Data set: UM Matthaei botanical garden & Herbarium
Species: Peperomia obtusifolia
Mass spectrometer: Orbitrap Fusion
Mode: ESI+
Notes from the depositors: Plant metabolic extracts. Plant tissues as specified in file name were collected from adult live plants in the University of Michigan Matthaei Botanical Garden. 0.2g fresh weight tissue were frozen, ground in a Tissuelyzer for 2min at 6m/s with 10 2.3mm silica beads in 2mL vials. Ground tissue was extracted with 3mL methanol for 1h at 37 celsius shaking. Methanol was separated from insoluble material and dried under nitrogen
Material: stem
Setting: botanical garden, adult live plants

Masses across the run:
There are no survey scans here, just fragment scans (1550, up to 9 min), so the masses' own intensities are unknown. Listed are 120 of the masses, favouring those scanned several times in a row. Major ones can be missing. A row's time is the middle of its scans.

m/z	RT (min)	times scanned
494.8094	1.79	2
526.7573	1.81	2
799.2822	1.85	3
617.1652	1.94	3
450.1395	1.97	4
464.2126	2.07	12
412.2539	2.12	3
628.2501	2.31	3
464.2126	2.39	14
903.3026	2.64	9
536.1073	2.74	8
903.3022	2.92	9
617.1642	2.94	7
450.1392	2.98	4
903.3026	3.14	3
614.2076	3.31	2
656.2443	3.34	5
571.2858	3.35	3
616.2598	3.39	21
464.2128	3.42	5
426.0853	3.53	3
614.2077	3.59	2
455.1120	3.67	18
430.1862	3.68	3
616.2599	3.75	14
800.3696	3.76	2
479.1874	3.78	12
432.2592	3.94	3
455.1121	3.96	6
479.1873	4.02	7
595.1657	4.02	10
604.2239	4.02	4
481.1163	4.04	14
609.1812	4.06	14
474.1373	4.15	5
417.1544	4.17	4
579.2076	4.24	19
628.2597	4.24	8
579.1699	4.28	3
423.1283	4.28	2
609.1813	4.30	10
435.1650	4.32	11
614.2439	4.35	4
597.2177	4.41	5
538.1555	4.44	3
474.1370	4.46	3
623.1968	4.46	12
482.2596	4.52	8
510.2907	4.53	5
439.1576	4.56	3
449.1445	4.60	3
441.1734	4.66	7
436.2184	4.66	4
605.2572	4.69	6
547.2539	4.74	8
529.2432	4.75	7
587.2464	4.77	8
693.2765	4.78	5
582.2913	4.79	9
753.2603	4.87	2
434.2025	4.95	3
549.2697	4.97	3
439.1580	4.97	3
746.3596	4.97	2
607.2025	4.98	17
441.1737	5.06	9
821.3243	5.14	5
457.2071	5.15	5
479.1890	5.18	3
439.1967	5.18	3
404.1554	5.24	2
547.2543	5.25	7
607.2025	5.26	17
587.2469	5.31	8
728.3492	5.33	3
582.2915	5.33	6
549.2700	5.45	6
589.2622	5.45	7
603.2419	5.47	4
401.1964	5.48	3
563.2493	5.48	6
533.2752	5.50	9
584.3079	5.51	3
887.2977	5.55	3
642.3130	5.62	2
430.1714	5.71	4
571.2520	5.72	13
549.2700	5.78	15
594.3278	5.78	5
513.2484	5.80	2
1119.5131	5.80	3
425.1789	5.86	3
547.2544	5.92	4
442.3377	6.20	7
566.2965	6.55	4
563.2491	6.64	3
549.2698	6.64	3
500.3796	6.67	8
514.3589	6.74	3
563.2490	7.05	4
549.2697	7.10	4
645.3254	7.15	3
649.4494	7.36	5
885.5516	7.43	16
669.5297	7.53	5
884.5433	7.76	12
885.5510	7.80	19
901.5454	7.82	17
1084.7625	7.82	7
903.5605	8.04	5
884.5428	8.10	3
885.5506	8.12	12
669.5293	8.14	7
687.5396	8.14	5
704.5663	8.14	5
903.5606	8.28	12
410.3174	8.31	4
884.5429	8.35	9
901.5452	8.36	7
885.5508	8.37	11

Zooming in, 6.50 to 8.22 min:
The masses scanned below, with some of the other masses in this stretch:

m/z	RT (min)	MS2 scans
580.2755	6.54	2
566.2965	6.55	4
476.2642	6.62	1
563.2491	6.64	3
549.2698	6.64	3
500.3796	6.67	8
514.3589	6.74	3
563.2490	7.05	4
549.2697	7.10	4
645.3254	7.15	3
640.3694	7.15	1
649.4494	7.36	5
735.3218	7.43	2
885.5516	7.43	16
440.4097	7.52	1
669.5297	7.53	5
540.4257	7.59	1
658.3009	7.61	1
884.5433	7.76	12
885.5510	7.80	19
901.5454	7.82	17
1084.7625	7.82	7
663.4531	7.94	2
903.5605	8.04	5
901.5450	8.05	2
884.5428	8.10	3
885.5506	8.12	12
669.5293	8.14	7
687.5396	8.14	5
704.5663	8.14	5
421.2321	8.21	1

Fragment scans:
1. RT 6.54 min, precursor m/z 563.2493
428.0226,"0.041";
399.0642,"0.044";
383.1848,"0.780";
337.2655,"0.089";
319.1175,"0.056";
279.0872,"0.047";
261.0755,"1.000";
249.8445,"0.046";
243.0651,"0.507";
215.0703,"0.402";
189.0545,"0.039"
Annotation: Best ion formula, uncertain: C29H39O11+. Confidence 0.85.
Fragment ions: 215.0703 C13H11O3+ | 243.0651 C14H11O4+ | 261.0755 C14H13O5+ | 279.0872 C14H15O6+ | 319.1175 C17H19O6+ | 383.1848 C23H27O5+ loss of C6H12O6

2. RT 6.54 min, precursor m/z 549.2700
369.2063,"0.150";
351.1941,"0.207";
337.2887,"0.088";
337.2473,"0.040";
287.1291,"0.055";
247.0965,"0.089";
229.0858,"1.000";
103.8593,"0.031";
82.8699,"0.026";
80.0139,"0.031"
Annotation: Ion formula C29H41O10+; adduct and structure open. Confidence 0.94.
Fragment ions: 229.0858 C14H13O3+ | 247.0965 C14H15O4+ | 287.1291 C17H19O4+ | 337.2887 C25H37+ | 351.1941 C23H27O3+ loss of C6H14O7 | 369.2063 C23H29O4+ loss of C6H12O6

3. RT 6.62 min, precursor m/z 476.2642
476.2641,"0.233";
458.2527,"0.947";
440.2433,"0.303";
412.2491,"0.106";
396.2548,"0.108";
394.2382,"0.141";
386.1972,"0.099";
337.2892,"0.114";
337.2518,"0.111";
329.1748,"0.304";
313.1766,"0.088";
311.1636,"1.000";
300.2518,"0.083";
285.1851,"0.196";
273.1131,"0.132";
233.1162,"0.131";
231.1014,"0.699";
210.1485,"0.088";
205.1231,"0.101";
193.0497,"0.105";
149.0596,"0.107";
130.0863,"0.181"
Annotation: Ion formula C26H38NO7+; adduct and structure open. Confidence 0.95.
Fragment ions: 130.0863 C6H12NO2+ | 149.0596 C9H9O2+ | 193.0497 C10H9O4+ | 205.1231 C13H17O2+ | 210.1485 C12H20NO2+ | 231.1014 C14H15O3+ | 273.1131 C16H17O4+ | 285.1851 C19H25O2+ loss of C7H13NO5 | 311.1636 C20H23O3+ loss of C6H15NO4 | 329.1748 C20H25O4+ loss of C6H13NO3 | 337.2518 C24H33O+ loss of C2H5NO6 | 386.1972 C22H28NO5+ loss of C4H10O2 | 394.2382 C25H32NO3+ | 396.2548 C25H34NO3+ loss of CH4O4 | 412.2491 C25H34NO4+ loss of CH2O2 + H2O | 440.2433 C26H34NO5+ loss of 2 H2O | 458.2527 C26H36NO6+ loss of H2O | 476.2641 C26H38NO7+ (precursor)

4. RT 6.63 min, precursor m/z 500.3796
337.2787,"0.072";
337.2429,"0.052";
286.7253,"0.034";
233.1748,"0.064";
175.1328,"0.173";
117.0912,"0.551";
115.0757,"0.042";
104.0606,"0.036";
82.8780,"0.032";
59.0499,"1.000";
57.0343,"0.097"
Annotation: [M+NH4]+ of C24H50O9, probably PPG (8), CC(O)COC(C)COC(C)COC(C)COC(C)COC(C)COC(C)COC(C)CO. Confidence 0.72.
Fragment ions: 57.0343 C3H5O+ | 59.0499 C3H7O+ | 115.0757 C6H11O2+ | 117.0912 C6H13O2+ | 175.1328 C9H19O3+ | 233.1748 C12H25O4+
Possible structures for C24H50O9 [M+NH4]+ (probability): PPG (8), CC(O)COC(C)COC(C)COC(C)COC(C)COC(C)COC(C)COC(C)CO: 0.72 | CC(O)COC(C)COC(C)COC(C)COCC(C)OCC(C)OCC(C)OCC(C)O: 0.06 | not listed: 0.22

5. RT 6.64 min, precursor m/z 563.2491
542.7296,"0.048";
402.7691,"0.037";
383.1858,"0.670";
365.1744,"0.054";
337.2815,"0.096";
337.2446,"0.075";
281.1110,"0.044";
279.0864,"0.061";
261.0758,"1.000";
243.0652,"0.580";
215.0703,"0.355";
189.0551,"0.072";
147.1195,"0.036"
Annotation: Best ion formula, uncertain: C29H39O11+. Confidence 0.85.
Fragment ions: 189.0551 C11H9O3+ | 215.0703 C13H11O3+ | 243.0652 C14H11O4+ | 261.0758 C14H13O5+ | 279.0864 C14H15O6+ | 365.1744 C23H25O4+ loss of C6H14O7 | 383.1858 C23H27O5+ loss of C6H12O6

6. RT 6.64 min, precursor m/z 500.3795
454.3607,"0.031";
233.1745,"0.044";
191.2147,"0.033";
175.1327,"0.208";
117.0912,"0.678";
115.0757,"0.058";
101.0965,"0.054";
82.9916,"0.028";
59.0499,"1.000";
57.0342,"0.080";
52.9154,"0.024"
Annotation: [M+NH4]+ of C24H50O9, probably PPG (8), CC(O)COC(C)COC(C)COC(C)COC(C)COC(C)COC(C)COC(C)CO. Confidence 0.72.
Fragment ions: 57.0342 C3H5O+ | 59.0499 C3H7O+ | 101.0965 C6H13O+ | 115.0757 C6H11O2+ | 117.0912 C6H13O2+ | 175.1327 C9H19O3+ | 233.1745 C12H25O4+
Possible structures for C24H50O9 [M+NH4]+ (probability): PPG (8), CC(O)COC(C)COC(C)COC(C)COC(C)COC(C)COC(C)COC(C)CO: 0.72 | CC(O)COC(C)COC(C)COC(C)COCC(C)OCC(C)OCC(C)OCC(C)O: 0.06 | not listed: 0.22

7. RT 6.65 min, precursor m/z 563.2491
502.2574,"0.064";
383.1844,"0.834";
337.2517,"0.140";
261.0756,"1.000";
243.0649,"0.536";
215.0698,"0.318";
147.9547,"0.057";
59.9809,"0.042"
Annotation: Best ion formula, uncertain: C29H39O11+. Confidence 0.85.
Fragment ions: 215.0698 C13H11O3+ | 243.0649 C14H11O4+ | 261.0756 C14H13O5+ | 337.2517 C24H33O+ | 383.1844 C23H27O5+ loss of C6H12O6

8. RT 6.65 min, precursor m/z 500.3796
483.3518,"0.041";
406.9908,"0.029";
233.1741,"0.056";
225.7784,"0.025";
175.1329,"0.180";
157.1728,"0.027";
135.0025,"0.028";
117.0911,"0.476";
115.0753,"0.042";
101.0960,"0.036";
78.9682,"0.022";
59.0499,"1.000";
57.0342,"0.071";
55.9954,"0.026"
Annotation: [M+NH4]+ of C24H50O9, probably PPG (8), CC(O)COC(C)COC(C)COC(C)COC(C)COC(C)COC(C)COC(C)CO. Confidence 0.72. Class: Organooxygen compounds.
Fragment ions: 57.0342 C3H5O+ | 59.0499 C3H7O+ | 115.0753 C6H11O2+ | 117.0911 C6H13O2+ | 175.1329 C9H19O3+ | 233.1741 C12H25O4+ | 483.3518 C24H51O9+ loss of NH3
Possible structures for C24H50O9 [M+NH4]+ (probability): PPG (8), CC(O)COC(C)COC(C)COC(C)COC(C)COC(C)COC(C)COC(C)CO: 0.72 | CC(O)COC(C)COC(C)COC(C)COCC(C)OCC(C)OCC(C)OCC(C)O: 0.06 | not listed: 0.22

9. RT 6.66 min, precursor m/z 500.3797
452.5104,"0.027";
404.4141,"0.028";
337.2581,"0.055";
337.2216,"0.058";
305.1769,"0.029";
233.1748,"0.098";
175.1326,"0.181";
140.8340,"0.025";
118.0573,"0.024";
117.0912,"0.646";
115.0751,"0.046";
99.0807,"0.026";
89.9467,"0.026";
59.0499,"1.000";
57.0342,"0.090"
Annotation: [M+NH4]+ of C24H50O9, probably PPG (8), CC(O)COC(C)COC(C)COC(C)COC(C)COC(C)COC(C)COC(C)CO. Confidence 0.72. Class: Organooxygen compounds.
Fragment ions: 57.0342 C3H5O+ | 59.0499 C3H7O+ | 115.0751 C6H11O2+ | 117.0912 C6H13O2+ | 175.1326 C9H19O3+ | 233.1748 C12H25O4+ | 337.2581 C17H37O6+ loss of C7H17NO3
Possible structures for C24H50O9 [M+NH4]+ (probability): PPG (8), CC(O)COC(C)COC(C)COC(C)COC(C)COC(C)COC(C)COC(C)CO: 0.72 | CC(O)COC(C)COC(C)COC(C)COCC(C)OCC(C)OCC(C)OCC(C)O: 0.06 | not listed: 0.22

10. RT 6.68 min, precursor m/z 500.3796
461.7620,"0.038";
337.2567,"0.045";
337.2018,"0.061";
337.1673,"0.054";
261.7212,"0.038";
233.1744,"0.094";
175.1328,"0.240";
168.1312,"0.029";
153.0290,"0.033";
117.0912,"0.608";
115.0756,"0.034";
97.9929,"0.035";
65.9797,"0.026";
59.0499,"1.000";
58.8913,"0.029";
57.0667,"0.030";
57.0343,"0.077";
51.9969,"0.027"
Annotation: [M+NH4]+ of C24H50O9, probably PPG (8), CC(O)COC(C)COC(C)COC(C)COC(C)COC(C)COC(C)COC(C)CO. Confidence 0.71.
Fragment ions: 57.0343 C3H5O+ | 59.0499 C3H7O+ | 117.0912 C6H13O2+ | 175.1328 C9H19O3+ | 233.1744 C12H25O4+
Possible structures for C24H50O9 [M+NH4]+ (probability): PPG (8), CC(O)COC(C)COC(C)COC(C)COC(C)COC(C)COC(C)COC(C)CO: 0.71 | CC(O)COC(C)COC(C)COC(C)COCC(C)OCC(C)OCC(C)OCC(C)O: 0.06 | not listed: 0.23

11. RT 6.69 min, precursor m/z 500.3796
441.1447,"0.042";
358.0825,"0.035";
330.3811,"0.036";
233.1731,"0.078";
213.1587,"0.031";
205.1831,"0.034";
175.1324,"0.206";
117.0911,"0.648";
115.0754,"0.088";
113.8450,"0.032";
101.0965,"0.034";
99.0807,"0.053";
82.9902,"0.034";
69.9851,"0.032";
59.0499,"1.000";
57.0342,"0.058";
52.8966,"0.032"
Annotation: [M+NH4]+ of C24H50O9, probably PPG (8), CC(O)COC(C)COC(C)COC(C)COC(C)COC(C)COC(C)COC(C)CO. Confidence 0.72. Class: Organooxygen compounds.
Fragment ions: 57.0342 C3H5O+ | 59.0499 C3H7O+ | 99.0807 C6H11O+ | 115.0754 C6H11O2+ | 117.0911 C6H13O2+ | 175.1324 C9H19O3+
Possible structures for C24H50O9 [M+NH4]+ (probability): PPG (8), CC(O)COC(C)COC(C)COC(C)COC(C)COC(C)COC(C)COC(C)CO: 0.72 | CC(O)COC(C)COC(C)COC(C)COCC(C)OCC(C)OCC(C)OCC(C)O: 0.06 | not listed: 0.22

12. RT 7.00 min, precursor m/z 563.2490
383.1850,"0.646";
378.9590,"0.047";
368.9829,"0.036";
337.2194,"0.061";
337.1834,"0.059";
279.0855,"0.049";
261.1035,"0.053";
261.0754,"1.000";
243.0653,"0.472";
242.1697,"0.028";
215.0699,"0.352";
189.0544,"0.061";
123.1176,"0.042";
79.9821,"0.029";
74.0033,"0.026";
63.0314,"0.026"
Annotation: Best ion formula, uncertain: C29H39O11+. Confidence 0.85.
Fragment ions: 123.1176 C9H15+ | 189.0544 C11H9O3+ | 215.0699 C13H11O3+ | 243.0653 C14H11O4+ | 261.0754 C14H13O5+ | 279.0855 C14H15O6+ | 383.1850 C23H27O5+ loss of C6H12O6

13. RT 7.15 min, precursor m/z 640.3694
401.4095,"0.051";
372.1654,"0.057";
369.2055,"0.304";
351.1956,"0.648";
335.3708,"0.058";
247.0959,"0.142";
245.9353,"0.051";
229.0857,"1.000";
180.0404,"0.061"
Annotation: Best ion formula, uncertain: C33H54NO11+. Another ion of the same compound would help confirm this. Confidence 0.78.
Fragment ions: 229.0857 C14H13O3+ | 247.0959 C14H15O4+ | 351.1956 C23H27O3+ | 372.1654 C17H26NO8+

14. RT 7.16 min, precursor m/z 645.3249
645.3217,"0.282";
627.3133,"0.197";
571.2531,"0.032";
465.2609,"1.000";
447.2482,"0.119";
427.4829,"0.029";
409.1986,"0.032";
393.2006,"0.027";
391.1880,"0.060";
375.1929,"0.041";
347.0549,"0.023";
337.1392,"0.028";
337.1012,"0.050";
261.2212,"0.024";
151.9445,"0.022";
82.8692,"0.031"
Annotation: Best ion formula, uncertain: C33H50NaO11+. Confidence 0.80.
Fragment ions: 375.1929 C23H28NaO3+ | 391.1880 C23H28NaO4+ | 465.2609 C27H38NaO5+ loss of C6H12O6 | 627.3133 C33H48NaO10+ loss of H2O | 645.3217 C33H50NaO11+ (precursor)

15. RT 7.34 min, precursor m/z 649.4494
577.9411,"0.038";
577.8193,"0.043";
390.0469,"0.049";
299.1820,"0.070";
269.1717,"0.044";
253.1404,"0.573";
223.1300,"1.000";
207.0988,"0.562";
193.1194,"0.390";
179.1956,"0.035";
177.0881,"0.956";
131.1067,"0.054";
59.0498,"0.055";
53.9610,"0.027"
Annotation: Candidate ion formulas, none certain: C32H66NaO11+ 0.18. Low-mass fragments fit 59.0498 C3H7O+.

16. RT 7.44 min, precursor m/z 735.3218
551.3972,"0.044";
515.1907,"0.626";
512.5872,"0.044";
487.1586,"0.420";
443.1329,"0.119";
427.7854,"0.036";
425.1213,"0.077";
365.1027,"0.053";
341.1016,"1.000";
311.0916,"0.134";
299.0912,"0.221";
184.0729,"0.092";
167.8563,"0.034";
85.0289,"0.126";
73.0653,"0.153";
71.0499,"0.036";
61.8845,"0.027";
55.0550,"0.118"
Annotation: Candidate ion formulas, none certain: C37H51O15+ 0.73. If right, neutral C37H50O15, [M+H]+. If C37H51O15+: assigned ions: 515.1907 C27H31O10+, 487.1586 C25H27O10+, 443.1329 C23H23O9+, 425.1213 C23H21O8+, 365.1027 C21H17O6+, 341.1016 C19H17O6+, 311.0916 C18H15O5+, 299.0912 C17H15O5+, 85.0289 C4H5O2+, 73.0653 C4H9O+, 55.0550 C4H7+.

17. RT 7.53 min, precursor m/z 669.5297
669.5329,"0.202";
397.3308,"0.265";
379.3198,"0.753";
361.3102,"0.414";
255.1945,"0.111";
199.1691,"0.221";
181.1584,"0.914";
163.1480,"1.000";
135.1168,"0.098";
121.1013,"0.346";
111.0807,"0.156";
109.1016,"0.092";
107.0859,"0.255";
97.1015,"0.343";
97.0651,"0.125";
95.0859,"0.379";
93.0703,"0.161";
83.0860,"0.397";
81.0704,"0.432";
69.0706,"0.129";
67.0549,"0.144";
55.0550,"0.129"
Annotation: Likely formula C39H72O8 ([M+H]+, ion C39H73O8+). Confidence 0.82.
Fragment ions: 55.0550 C4H7+ | 67.0549 C5H7+ | 69.0706 C5H9+ | 81.0704 C6H9+ | 83.0860 C6H11+ | 93.0703 C7H9+ | 95.0859 C7H11+ | 97.0651 C6H9O+ | 97.1015 C7H13+ | 107.0859 C8H11+ | 109.1016 C8H13+ | 111.0807 C7H11O+ | 121.1013 C9H13+ | 135.1168 C10H15+ | 163.1480 C12H19+ | 181.1584 C12H21O+ | 199.1691 C12H23O2+ | 255.1945 C15H27O3+ | 361.3102 C24H41O2+ | 379.3198 C24H43O3+ | 397.3308 C24H45O4+ | 669.5329 C39H73O8+ (precursor)

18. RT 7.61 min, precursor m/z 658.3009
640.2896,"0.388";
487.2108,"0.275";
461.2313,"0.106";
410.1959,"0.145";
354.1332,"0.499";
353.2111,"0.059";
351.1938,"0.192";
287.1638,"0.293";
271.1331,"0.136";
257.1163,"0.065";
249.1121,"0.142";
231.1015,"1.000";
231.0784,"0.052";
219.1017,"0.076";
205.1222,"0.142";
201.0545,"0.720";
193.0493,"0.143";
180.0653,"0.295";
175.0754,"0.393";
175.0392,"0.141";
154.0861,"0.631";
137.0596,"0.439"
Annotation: Candidate ion formulas, none certain: C38H44NO9+ 0.62; C31H49NO12P+ 0.29. If right, neutral C38H43NO9, [M+H]+. If C38H44NO9+: assigned ions: 640.2896 C38H42NO8+, 487.2108 C30H31O6+, 461.2313 C29H33O5+, 410.1959 C24H28NO5+, 354.1332 C20H20NO5+, 353.2111 C23H29O3+, 287.1638 C18H23O3+, 271.1331 C17H19O3+, 257.1163 C16H17O3+, 249.1121 C14H17O4+, 231.1015 C14H15O3+, 219.1017 C13H15O3+, 205.1222 C13H17O2+, 201.0545 C12H9O3+, 193.0493 C10H9O4+, 180.0653 C9H10NO3+, 175.0754 C11H11O2+, 175.0392 C10H7O3+, 154.0861 C8H12NO2+, 137.0596 C8H9O2+. Neutral losses: H2O to 640.2896.

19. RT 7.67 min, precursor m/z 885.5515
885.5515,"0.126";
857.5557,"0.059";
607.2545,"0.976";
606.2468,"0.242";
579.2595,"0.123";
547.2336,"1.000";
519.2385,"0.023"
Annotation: Tentatively Pheophytin-b, C=Cc1c(C)c2cc3nc(c4c5[nH]c(cc6nc(cc1[nH]2)C(C=O)=C6CC)c(C)c5C(=O)C4C(=O)OC)C(CCC(=O)OCC=C(C)CCCC(C)CCCC(C)CCCC(C)C)C3C or a related isomer (C55H72N4O6, [M+H]+). Confidence 0.67. Class: Tetrapyrroles and derivatives.
Fragment ions: 547.2336 C33H31N4O4+ | 579.2595 C34H35N4O5+ | 606.2468 C35H34N4O6+• | 607.2545 C35H35N4O6+ | 857.5557 C54H73N4O5+ loss of CO | 885.5515 C55H73N4O6+ (precursor)

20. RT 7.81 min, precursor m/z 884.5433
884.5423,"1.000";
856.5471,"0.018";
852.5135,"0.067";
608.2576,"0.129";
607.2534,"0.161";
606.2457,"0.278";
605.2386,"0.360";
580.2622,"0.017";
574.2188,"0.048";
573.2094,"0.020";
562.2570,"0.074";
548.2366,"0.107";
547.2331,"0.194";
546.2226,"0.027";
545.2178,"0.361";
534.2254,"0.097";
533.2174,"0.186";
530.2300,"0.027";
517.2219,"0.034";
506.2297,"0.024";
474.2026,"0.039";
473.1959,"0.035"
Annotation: Likely formula C55H70N4O6 ([M+H]+, ion C55H71N4O6+). The selected precursor is its M+1 isotope peak. Confidence 0.70.

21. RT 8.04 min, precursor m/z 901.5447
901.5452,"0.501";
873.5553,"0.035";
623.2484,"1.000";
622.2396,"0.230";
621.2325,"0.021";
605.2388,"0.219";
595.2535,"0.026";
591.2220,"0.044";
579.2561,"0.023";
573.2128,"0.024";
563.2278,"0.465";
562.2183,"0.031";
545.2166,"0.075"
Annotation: Tentatively C=CC1=C(C)C2=NC1=CC1=NC(=C(CC)C1=CO)C=c1[nH]c3c(c1C)C(=O)C(O)(C(=O)OC)C=3C1=NC(=C2)C(C)C1CCC(=O)OCC=C(C)CCCC(C)CCCC(C)CCCC(C)C or a related isomer (C55H72N4O7, [M+H]+). Confidence 0.51.
Fragment ions: 563.2278 C33H31N4O5+ | 591.2220 C34H31N4O6+ | 605.2388 C35H33N4O6+ | 622.2396 C35H34N4O7+• | 623.2484 C35H35N4O7+ | 901.5452 C55H73N4O7+ (precursor)

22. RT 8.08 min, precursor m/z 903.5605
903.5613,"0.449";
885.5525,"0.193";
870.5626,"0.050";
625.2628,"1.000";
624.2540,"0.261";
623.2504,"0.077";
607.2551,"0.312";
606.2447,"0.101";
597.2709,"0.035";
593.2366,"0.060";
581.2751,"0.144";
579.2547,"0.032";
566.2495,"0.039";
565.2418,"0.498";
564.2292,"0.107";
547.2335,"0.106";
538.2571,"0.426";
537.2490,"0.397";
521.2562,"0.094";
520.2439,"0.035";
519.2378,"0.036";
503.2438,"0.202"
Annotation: Best ion formula, uncertain: C55H75N4O7+. Confidence 0.75. Class: Tetrapyrroles and derivatives.
Fragment ions: 537.2490 C32H33N4O4+ | 547.2335 C33H31N4O4+ | 581.2751 C34H37N4O5+ | 606.2447 C35H34N4O6+• | 607.2551 C35H35N4O6+ | 623.2504 C35H35N4O7+ | 885.5525 C55H73N4O6+ loss of H2O | 903.5613 C55H75N4O7+ (precursor)

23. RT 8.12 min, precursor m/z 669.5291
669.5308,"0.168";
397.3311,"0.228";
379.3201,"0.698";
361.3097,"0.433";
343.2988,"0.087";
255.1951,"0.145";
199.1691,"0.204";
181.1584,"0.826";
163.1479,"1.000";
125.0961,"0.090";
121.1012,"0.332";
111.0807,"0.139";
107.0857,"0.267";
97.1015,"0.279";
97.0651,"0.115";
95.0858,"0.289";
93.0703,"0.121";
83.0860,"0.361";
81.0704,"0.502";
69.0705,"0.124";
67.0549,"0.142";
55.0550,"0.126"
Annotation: Ion formula C39H73O8+; adduct and structure open. Confidence 0.94.
Fragment ions: 55.0550 C4H7+ | 67.0549 C5H7+ | 69.0705 C5H9+ | 81.0704 C6H9+ | 83.0860 C6H11+ | 93.0703 C7H9+ | 95.0858 C7H11+ | 97.0651 C6H9O+ | 97.1015 C7H13+ | 107.0857 C8H11+ | 111.0807 C7H11O+ | 121.1012 C9H13+ | 125.0961 C8H13O+ | 163.1479 C12H19+ | 181.1584 C12H21O+ | 199.1691 C12H23O2+ | 255.1951 C15H27O3+ | 343.2988 C24H39O+ | 361.3097 C24H41O2+ | 379.3201 C24H43O3+ | 397.3311 C24H45O4+ | 669.5308 C39H73O8+ (precursor)

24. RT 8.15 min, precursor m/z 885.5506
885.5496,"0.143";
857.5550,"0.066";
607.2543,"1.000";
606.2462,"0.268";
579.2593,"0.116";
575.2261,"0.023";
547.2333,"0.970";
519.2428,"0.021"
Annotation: Tentatively Pheophytin-b, C=Cc1c(C)c2cc3nc(c4c5[nH]c(cc6nc(cc1[nH]2)C(C=O)=C6CC)c(C)c5C(=O)C4C(=O)OC)C(CCC(=O)OCC=C(C)CCCC(C)CCCC(C)CCCC(C)C)C3C or a related isomer (C55H72N4O6, [M+H]+). Confidence 0.67.
Fragment ions: 547.2333 C33H31N4O4+ | 579.2593 C34H35N4O5+ | 606.2462 C35H34N4O6+• | 607.2543 C35H35N4O6+ | 857.5550 C54H73N4O5+ loss of CO | 885.5496 C55H73N4O6+ (precursor)

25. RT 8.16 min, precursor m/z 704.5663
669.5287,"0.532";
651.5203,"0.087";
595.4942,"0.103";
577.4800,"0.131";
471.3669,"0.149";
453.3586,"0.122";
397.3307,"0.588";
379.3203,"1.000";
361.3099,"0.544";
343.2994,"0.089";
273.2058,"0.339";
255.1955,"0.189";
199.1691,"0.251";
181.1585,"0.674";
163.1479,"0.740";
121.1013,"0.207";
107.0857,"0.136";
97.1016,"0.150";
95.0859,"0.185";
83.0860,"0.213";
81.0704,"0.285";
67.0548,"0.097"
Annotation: Likely formula C39H74O9 ([M+NH4]+, ion C39H78NO9+). Confidence 1.00.
Fragment ions: 67.0548 C5H7+ | 81.0704 C6H9+ | 83.0860 C6H11+ | 95.0859 C7H11+ | 97.1016 C7H13+ | 107.0857 C8H11+ | 121.1013 C9H13+ | 163.1479 C12H19+ | 181.1585 C12H21O+ | 199.1691 C12H23O2+ | 255.1955 C15H27O3+ | 273.2058 C15H29O4+ | 343.2994 C24H39O+ | 361.3099 C24H41O2+ | 379.3203 C24H43O3+ | 397.3307 C24H45O4+ | 471.3669 C27H51O6+ | 595.4942 C36H67O6+ | 651.5203 C39H71O7+ loss of 2 H2O + NH3 | 669.5287 C39H73O8+ loss of H2O + NH3

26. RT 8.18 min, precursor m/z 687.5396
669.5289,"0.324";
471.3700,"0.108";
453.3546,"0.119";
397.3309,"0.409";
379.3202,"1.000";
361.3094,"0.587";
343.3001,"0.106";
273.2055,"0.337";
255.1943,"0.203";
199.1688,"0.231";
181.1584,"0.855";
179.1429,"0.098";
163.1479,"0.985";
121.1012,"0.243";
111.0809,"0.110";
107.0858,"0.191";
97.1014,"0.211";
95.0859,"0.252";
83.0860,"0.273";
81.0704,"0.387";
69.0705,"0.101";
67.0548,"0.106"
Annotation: Comes out with scan 25, and the two masses fit one molecule, C39H74O9, as [M+NH4]+ there and [M+H]+ here. So this ion is probably C39H75O9+.
Fragment ions: 67.0548 C5H7+ | 69.0705 C5H9+ | 81.0704 C6H9+ | 83.0860 C6H11+ | 95.0859 C7H11+ | 97.1014 C7H13+ | 107.0858 C8H11+ | 111.0809 C7H11O+ | 121.1012 C9H13+ | 163.1479 C12H19+ | 179.1429 C12H19O+ | 181.1584 C12H21O+ | 199.1688 C12H23O2+ | 273.2055 C15H29O4+ | 343.3001 C24H39O+ | 361.3094 C24H41O2+ | 379.3202 C24H43O3+ | 397.3309 C24H45O4+ | 471.3700 C27H51O6+ | 669.5289 C39H73O8+ loss of H2O

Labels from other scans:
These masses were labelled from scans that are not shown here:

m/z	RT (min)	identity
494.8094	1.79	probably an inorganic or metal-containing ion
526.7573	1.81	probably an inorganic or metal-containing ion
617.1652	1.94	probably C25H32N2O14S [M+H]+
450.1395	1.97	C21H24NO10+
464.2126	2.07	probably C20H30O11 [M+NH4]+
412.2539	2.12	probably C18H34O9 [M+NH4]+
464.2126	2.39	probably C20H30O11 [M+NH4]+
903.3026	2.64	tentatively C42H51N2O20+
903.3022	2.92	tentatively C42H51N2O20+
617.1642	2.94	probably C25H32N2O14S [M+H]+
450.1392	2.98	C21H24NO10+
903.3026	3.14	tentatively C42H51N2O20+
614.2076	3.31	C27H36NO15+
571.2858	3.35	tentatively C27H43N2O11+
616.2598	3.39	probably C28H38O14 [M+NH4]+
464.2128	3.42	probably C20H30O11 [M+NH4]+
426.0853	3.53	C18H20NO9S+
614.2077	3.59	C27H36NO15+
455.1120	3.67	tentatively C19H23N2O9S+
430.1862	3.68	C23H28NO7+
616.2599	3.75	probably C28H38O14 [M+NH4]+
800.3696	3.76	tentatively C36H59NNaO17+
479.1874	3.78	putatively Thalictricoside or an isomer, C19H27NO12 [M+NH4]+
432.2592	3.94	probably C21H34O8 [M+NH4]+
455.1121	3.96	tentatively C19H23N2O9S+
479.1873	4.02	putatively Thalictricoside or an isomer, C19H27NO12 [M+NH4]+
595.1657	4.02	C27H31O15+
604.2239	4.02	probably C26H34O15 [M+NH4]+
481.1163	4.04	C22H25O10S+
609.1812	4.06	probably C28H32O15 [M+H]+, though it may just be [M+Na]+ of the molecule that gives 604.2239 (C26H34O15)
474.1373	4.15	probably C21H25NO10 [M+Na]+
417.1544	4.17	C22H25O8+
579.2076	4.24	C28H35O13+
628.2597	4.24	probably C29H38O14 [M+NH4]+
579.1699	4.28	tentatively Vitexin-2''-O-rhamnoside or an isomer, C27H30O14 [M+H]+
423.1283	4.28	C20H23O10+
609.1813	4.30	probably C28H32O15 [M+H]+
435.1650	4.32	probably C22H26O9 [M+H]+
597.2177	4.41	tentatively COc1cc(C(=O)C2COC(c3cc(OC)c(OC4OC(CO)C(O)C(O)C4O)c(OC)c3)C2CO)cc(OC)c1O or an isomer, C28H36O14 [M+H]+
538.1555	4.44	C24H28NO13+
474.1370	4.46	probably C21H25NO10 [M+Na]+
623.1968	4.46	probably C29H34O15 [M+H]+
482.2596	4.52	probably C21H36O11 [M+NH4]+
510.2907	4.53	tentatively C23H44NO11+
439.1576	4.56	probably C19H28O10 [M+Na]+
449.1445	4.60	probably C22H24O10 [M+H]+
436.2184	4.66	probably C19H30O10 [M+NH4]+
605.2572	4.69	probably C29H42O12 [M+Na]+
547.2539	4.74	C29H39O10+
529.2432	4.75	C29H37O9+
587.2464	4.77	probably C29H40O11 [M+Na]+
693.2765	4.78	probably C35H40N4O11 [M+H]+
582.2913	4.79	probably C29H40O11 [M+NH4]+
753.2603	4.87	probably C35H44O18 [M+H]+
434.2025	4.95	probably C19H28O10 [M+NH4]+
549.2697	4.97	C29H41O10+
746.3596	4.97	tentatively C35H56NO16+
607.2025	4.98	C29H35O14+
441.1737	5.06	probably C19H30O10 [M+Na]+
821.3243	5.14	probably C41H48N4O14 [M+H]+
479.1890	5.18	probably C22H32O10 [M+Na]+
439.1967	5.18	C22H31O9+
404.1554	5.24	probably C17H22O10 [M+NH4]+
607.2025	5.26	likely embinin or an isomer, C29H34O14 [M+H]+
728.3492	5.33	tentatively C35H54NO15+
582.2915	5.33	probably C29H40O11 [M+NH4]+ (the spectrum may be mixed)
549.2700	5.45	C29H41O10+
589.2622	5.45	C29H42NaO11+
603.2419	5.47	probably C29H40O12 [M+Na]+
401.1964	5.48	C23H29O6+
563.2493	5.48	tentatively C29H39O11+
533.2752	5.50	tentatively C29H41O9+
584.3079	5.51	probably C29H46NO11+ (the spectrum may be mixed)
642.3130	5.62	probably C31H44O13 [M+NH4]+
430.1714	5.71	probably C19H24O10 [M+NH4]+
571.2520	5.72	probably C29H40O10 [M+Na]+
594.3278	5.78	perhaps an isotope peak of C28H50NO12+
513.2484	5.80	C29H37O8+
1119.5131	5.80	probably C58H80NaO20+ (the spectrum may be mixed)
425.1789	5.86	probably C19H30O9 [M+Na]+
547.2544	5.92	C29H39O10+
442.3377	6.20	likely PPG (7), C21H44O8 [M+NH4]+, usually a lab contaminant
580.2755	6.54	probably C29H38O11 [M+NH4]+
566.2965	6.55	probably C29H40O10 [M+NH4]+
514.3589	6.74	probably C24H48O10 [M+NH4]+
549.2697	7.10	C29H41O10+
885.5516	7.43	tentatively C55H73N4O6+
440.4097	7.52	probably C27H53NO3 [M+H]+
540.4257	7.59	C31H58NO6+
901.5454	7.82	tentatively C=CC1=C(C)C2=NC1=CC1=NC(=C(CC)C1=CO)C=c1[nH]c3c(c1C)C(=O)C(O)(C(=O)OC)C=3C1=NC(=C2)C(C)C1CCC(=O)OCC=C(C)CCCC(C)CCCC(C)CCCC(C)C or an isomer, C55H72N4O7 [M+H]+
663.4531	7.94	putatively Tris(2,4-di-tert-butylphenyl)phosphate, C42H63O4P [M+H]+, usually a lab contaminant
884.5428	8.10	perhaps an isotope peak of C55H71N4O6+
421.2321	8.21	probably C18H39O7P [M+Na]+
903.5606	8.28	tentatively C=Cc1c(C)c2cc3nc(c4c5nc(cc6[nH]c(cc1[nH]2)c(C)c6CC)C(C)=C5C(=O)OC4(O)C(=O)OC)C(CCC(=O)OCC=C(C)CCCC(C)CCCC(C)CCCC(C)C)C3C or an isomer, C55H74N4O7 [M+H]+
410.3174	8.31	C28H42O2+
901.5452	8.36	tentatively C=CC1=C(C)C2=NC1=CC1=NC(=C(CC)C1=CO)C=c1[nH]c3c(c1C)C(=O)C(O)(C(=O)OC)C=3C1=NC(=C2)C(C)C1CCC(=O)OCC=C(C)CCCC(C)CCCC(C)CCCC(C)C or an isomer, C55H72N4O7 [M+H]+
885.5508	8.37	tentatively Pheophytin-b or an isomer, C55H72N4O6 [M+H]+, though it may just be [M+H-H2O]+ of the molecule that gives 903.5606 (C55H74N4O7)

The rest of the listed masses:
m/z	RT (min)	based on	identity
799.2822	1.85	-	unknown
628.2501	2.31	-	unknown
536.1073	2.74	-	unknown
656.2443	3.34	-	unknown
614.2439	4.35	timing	probably [M+NH4]+ of the molecule that gives 597.2177 (C28H36O14)
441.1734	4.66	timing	probably [M+Na]+ of the molecule that gives 436.2184 (C19H30O10)
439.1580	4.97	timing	probably [M+Na]+ of the molecule that gives 434.2025 (C19H28O10)
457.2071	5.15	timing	probably [M+H]+ of the molecule that gives 479.1890 (C22H32O10)
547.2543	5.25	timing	probably [M+H-H2O]+ of the molecule that gives 582.2915 (C29H40O11)
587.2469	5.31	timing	probably [M+Na]+ of the molecule that gives 582.2915 (C29H40O11)
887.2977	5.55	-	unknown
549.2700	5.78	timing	probably [M+H]+ of the molecule that gives 571.2520 (C29H40O10)
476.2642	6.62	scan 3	C26H38NO7+
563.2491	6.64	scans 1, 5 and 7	tentatively C29H39O11+
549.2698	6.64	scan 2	C29H41O10+
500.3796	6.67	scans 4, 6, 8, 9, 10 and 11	likely PPG (8), C24H50O9 [M+NH4]+, usually a lab contaminant
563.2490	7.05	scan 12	tentatively C29H39O11+
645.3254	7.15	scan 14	tentatively C33H50NaO11+
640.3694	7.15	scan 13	tentatively C33H54NO11+
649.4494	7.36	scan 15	unknown
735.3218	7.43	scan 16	unknown
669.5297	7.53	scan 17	probably C39H72O8 [M+H]+
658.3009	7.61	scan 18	unknown
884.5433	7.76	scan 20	perhaps an isotope peak of C55H71N4O6+
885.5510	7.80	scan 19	tentatively Pheophytin-b or an isomer, C55H72N4O6 [M+H]+
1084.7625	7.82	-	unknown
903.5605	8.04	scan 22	tentatively C55H75N4O7+
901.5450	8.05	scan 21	tentatively C=CC1=C(C)C2=NC1=CC1=NC(=C(CC)C1=CO)C=c1[nH]c3c(c1C)C(=O)C(O)(C(=O)OC)C=3C1=NC(=C2)C(C)C1CCC(=O)OCC=C(C)CCCC(C)CCCC(C)CCCC(C)C or an isomer, C55H72N4O7 [M+H]+
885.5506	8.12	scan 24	tentatively Pheophytin-b or an isomer, C55H72N4O6 [M+H]+
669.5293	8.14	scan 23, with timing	probably [M+H-H2O]+ of the molecule that gives 687.5396 (C39H74O9)
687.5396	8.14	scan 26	probably C39H74O9 [M+H]+
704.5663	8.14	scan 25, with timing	probably [M+NH4]+ of the molecule that gives 687.5396 (C39H74O9)
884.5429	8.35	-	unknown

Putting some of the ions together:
- At 4.41 min, 2 masses probably come from one molecule, tentatively COc1cc(C(=O)C2COC(c3cc(OC)c(OC4OC(CO)C(O)C(O)C4O)c(OC)c3)C2CO)cc(OC)c1O or an isomer (C28H36O14): 597.2177 [M+H]+ and 614.2439 [M+NH4]+.
- At 4.66 min, 2 masses probably come from one molecule, C19H30O10: 436.2184 [M+NH4]+ and 441.1734 [M+Na]+.
- At 4.95 min, 2 masses probably come from one molecule, C19H28O10: 434.2025 [M+NH4]+ and 439.1580 [M+Na]+.
- At 5.18 min, 2 masses probably come from one molecule, C22H32O10: 479.1890 [M+Na]+ and 457.2071 [M+H]+.
- At 5.33 min, 3 masses probably come from one molecule, C29H40O11: 582.2915 [M+NH4]+, 587.2469 [M+Na]+ and 547.2543 [M+H-H2O]+.
- At 5.72 min, 2 masses probably come from one molecule, C29H40O10: 571.2520 [M+Na]+ and 549.2700 [M+H]+.
- At 8.14 min, 3 masses probably come from one molecule, C39H74O9: 687.5396 [M+H]+, 704.5663 [M+NH4]+ and 669.5293 [M+H-H2O]+.